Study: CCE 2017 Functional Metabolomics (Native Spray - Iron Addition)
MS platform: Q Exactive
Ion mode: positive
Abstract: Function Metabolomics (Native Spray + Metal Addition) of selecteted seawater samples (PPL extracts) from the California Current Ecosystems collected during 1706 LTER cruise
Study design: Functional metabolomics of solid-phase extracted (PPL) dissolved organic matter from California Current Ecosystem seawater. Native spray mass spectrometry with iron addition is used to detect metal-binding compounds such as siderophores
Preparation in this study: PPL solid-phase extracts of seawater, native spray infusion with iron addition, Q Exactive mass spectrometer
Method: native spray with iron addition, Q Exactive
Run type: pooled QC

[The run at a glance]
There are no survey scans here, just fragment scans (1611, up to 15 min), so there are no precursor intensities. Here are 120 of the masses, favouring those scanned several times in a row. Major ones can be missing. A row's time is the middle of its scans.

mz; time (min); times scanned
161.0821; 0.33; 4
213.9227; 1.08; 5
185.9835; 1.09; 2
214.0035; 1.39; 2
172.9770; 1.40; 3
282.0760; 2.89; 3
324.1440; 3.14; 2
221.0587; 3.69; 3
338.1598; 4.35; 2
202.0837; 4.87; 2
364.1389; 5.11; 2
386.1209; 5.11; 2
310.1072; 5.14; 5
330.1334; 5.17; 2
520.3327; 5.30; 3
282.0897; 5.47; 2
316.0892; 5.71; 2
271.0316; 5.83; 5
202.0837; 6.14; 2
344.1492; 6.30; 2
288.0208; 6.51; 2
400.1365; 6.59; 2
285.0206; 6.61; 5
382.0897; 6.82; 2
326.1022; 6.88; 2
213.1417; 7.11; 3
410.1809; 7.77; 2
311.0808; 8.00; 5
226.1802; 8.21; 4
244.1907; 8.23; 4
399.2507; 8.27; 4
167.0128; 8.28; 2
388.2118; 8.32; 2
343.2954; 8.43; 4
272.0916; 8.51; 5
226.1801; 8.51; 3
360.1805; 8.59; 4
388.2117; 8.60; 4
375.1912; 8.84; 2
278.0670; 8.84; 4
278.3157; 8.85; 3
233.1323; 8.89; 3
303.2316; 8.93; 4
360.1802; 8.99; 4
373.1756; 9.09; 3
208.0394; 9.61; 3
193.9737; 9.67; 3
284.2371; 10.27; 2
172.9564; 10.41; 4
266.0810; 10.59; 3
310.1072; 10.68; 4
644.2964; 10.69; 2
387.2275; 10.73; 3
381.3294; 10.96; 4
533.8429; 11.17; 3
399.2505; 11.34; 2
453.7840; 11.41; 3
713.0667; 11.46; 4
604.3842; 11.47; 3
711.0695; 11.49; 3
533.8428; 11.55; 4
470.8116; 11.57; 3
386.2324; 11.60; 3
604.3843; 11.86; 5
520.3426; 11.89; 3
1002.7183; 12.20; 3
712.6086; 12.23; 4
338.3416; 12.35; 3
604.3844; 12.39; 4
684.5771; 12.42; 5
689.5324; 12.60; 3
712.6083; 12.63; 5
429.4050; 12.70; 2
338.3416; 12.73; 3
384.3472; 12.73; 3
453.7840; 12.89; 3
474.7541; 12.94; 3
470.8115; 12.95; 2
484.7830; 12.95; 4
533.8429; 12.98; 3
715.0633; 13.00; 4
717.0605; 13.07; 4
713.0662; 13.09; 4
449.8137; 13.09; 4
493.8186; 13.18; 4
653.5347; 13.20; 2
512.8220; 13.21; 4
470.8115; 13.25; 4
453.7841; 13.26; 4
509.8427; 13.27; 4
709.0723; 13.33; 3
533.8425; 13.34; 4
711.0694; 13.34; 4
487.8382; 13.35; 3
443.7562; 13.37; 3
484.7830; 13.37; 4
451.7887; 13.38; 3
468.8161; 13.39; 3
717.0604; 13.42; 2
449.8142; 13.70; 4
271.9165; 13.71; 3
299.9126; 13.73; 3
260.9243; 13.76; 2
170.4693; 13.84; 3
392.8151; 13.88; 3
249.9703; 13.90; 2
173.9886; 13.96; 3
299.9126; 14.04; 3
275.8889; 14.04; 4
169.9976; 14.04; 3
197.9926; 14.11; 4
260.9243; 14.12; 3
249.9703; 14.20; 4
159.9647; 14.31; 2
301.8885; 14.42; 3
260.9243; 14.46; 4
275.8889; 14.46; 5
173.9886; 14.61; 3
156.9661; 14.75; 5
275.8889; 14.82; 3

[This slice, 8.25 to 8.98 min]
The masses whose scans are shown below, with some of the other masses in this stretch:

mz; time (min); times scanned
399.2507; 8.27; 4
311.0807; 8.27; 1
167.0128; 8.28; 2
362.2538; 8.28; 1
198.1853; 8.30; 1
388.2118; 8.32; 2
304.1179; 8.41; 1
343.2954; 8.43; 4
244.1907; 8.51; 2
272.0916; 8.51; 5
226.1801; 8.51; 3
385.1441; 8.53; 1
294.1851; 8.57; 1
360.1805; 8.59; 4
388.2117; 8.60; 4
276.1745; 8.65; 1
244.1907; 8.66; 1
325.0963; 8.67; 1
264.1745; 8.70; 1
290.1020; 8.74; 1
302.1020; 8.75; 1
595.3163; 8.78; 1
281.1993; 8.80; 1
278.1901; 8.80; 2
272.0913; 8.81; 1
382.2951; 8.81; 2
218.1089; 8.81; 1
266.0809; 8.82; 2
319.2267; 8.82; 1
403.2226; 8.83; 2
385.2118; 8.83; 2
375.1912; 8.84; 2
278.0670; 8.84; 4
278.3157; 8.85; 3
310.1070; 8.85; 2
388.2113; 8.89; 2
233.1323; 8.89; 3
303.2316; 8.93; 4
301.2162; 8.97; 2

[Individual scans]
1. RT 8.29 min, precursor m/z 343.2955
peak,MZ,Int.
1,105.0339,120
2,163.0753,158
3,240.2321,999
Ion formula C19H39N2O3+; adduct and structure open. Likely class: Carboxylic acids and derivatives.

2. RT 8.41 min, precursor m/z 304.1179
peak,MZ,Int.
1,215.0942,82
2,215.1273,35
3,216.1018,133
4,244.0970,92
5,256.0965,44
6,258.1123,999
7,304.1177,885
C16H18NO5+; most likely C16H17NO5 as [M+H]+. No structure assigned.

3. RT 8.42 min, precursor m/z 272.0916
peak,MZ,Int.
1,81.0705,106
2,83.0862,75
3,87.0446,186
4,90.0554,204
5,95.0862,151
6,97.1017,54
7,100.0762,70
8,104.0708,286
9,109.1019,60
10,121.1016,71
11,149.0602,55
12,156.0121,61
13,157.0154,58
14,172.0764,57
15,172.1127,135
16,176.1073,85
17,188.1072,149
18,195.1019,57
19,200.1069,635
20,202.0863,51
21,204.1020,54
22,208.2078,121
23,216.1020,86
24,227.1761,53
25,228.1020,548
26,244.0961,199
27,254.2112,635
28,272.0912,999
Mass differences fit CO to 244.0961, CO2 to 228.1020. Ion formula C15H14NO4+; adduct and structure open. This scan alone may not settle the call.

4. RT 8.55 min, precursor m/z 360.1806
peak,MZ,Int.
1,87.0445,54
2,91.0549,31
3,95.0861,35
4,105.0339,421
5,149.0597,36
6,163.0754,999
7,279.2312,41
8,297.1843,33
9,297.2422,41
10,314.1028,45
[M+NH4]+ of C20H22O5; best candidate, uncertain: Di(propylene glycol) dibenzoate, CC(COCC(C)OC(=O)c1ccccc1)OC(=O)c1ccccc1. Likely class: Benzene and substituted derivatives.
Possible structures for C20H22O5 [M+NH4]+ (probability):
Di(propylene glycol) dibenzoate, CC(COCC(C)OC(=O)c1ccccc1)OC(=O)c1ccccc1: 0.60
2-(2-benzoyloxypropoxy)propyl benzoate, CC(COC(=O)c1ccccc1)OCC(C)OC(=O)c1ccccc1: 0.14
2-(1-benzoyloxypropan-2-yloxy)propyl benzoate, CC(COC(=O)c1ccccc1)OC(C)COC(=O)c1ccccc1: 0.06
3-(3-benzoyloxypropoxy)propyl benzoate, O=C(OCCCOCCCOC(=O)c1ccccc1)c1ccccc1: 0.04
other: 0.16

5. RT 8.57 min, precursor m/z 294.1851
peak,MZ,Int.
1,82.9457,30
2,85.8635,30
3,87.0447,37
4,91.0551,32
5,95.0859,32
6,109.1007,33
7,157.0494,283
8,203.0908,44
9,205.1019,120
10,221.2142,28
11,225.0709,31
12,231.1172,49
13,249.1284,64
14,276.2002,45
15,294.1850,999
Mass differences fit C2H7N to 249.1284. Ion formula C20H24NO+; adduct and structure open. This ion alone may not settle the call.

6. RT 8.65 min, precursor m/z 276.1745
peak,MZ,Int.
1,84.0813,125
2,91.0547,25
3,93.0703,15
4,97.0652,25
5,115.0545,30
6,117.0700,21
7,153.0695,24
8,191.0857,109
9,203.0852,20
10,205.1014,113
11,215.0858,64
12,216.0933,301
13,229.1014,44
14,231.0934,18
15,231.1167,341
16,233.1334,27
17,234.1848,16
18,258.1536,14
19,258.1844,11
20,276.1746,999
Mass differences fit C2H7N to 231.1167. [M+H]+ of C20H21N, probably cyclobenzaprine, CN(C)CCC=C1c2ccccc2C=Cc2ccccc21. Likely class: Dibenzocycloheptenes.
Possible structures for C20H21N [M+H]+ (probability):
cyclobenzaprine, CN(C)CCC=C1c2ccccc2C=Cc2ccccc21: 0.74
other: 0.26

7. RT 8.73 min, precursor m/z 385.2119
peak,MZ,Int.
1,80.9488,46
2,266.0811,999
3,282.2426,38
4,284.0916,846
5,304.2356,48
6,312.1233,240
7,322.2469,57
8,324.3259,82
Candidate ion formulas, none certain: C22H29N2O4+ 0.31.

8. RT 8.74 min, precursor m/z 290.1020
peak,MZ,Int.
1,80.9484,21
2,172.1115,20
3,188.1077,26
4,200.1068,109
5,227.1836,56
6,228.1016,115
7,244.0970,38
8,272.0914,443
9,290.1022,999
Mass differences fit H2O to 272.0914. C15H16NO5+; most likely C15H15NO5 as [M+H]+. No structure assigned.

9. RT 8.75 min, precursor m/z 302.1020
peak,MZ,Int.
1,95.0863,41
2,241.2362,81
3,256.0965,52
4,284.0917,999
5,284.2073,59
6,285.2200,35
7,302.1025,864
Mass differences fit H2O to 284.0917. Candidate ion formulas, none certain: C16H16NO5+ 0.93. If right, neutral C16H15NO5, [M+H]+.

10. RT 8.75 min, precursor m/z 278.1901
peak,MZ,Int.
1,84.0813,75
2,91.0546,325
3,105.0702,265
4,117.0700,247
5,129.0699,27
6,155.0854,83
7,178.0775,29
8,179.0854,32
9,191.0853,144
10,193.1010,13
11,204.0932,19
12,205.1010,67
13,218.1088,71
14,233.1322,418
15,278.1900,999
Putatively Amitriptyline (C20H23N, [M+H]+): c1cccc2c1CCc1ccccc1C2=CCCN(C)C. Compound class: Benzenoids > Dibenzocycloheptenes.

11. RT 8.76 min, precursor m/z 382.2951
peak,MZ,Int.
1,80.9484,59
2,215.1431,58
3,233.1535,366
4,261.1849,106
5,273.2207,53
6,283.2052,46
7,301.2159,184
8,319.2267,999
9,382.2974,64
C22H40NO4+; most likely C22H36O4 as [M+NH4]+. No structure assigned.

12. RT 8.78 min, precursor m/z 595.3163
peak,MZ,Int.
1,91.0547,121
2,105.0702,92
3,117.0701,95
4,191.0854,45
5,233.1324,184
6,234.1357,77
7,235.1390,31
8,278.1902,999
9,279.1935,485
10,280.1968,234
Unknown.

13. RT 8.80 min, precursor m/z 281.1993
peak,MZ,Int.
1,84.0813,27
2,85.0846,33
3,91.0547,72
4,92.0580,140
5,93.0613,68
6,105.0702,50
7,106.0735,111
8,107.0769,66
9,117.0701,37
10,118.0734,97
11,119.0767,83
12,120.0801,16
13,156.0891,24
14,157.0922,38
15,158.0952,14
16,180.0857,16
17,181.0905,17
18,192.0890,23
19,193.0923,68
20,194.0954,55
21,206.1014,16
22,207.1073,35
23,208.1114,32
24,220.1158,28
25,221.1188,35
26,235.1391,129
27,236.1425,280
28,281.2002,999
Mass differences fit C2H7N to 236.1425.

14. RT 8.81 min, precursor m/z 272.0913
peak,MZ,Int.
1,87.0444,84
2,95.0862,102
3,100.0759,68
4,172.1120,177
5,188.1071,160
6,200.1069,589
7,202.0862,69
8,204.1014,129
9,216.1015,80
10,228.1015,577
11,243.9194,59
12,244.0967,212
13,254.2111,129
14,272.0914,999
Appears at about the same time as scan 8, and together they fit one molecule, C15H15NO5, as [M+H]+ there and [M+H-H2O]+ here. That would make the ion C15H14NO4+.

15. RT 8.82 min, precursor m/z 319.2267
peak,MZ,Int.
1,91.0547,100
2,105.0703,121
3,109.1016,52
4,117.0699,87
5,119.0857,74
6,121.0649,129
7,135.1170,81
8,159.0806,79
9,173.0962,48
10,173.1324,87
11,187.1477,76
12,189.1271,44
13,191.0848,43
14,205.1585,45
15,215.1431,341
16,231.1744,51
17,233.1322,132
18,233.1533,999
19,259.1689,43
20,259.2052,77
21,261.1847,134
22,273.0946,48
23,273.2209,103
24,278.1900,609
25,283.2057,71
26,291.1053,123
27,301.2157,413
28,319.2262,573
Ion formula C20H31O3+; adduct and structure open.

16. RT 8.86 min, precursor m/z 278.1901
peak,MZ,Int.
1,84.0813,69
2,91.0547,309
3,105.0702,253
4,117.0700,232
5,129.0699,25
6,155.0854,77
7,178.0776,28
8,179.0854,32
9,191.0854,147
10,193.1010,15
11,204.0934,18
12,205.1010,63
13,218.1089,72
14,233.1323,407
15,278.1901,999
Level 2: Amitriptyline | C20H23N | [M+H]+ | CN(C)CCC=C1c2ccccc2CCc2ccccc21. Compound class: Benzenoids > Dibenzocycloheptenes.

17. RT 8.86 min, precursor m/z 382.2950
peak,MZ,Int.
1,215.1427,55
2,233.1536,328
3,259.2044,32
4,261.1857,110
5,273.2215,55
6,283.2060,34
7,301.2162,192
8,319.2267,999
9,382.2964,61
C22H40NO4+; most likely C22H36O4 as [M+NH4]+. No structure assigned.

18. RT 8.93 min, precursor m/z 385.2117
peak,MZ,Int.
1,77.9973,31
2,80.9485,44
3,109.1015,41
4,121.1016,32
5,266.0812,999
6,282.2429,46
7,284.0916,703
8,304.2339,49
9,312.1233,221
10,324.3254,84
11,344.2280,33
Candidate ion formulas, none certain: C22H29N2O4+ 0.30.

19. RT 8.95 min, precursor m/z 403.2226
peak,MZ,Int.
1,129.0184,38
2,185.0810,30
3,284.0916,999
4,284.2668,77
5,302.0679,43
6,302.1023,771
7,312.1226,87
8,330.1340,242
Best ion formula, uncertain: C22H31N2O5+.

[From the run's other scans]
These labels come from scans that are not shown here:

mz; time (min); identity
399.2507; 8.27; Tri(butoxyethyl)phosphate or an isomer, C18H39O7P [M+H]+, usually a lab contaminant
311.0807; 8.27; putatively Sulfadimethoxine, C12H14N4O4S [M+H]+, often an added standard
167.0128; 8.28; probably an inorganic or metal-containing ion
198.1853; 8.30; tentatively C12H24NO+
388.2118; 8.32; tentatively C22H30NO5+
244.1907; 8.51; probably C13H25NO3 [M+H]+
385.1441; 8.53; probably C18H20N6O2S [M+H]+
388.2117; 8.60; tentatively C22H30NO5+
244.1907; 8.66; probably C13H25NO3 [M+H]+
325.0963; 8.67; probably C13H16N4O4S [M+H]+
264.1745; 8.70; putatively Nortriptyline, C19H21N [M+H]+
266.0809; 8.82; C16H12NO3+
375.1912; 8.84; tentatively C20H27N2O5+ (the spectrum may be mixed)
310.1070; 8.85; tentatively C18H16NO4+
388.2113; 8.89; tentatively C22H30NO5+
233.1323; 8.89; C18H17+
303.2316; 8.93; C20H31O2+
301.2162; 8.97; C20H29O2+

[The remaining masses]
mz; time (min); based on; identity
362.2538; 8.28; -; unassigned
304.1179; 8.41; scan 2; probably C16H17NO5 [M+H]+
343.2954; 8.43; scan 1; C19H39N2O3+
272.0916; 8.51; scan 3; probably C15H14NO4+
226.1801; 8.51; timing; probably [M+H-H2O]+ of the molecule that gives 244.1907 (C13H25NO3)
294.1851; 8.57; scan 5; probably C20H24NO+
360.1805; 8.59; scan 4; tentatively Di(propylene glycol) dibenzoate, C20H22O5 [M+NH4]+, usually a lab contaminant
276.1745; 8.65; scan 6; likely cyclobenzaprine, C20H21N [M+H]+
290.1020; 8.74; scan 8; probably C15H15NO5 [M+H]+
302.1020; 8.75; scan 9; unassigned
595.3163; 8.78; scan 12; unassigned
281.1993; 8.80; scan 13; unassigned
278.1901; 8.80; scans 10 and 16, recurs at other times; putatively Amitriptyline, C20H23N [M+H]+ (perhaps background, or a peak's tail)
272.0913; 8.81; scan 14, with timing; probably [M+H-H2O]+ of the molecule that gives 290.1020 (C15H15NO5)
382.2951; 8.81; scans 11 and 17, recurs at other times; probably C22H36O4 [M+NH4]+ (perhaps background, or a peak's tail)
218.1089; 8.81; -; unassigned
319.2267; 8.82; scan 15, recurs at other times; C20H31O3+ (perhaps background, or a peak's tail)
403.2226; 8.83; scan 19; tentatively C22H31N2O5+
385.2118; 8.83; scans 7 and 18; unassigned
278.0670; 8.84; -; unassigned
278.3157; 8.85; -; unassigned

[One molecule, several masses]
- At 8.51 min, 2 masses probably come from one molecule, C13H25NO3: 244.1907 [M+H]+ and 226.1801 [M+H-H2O]+.
- At 8.74 min, 2 masses probably come from one molecule, C15H15NO5: 290.1020 [M+H]+ and 272.0913 [M+H-H2O]+.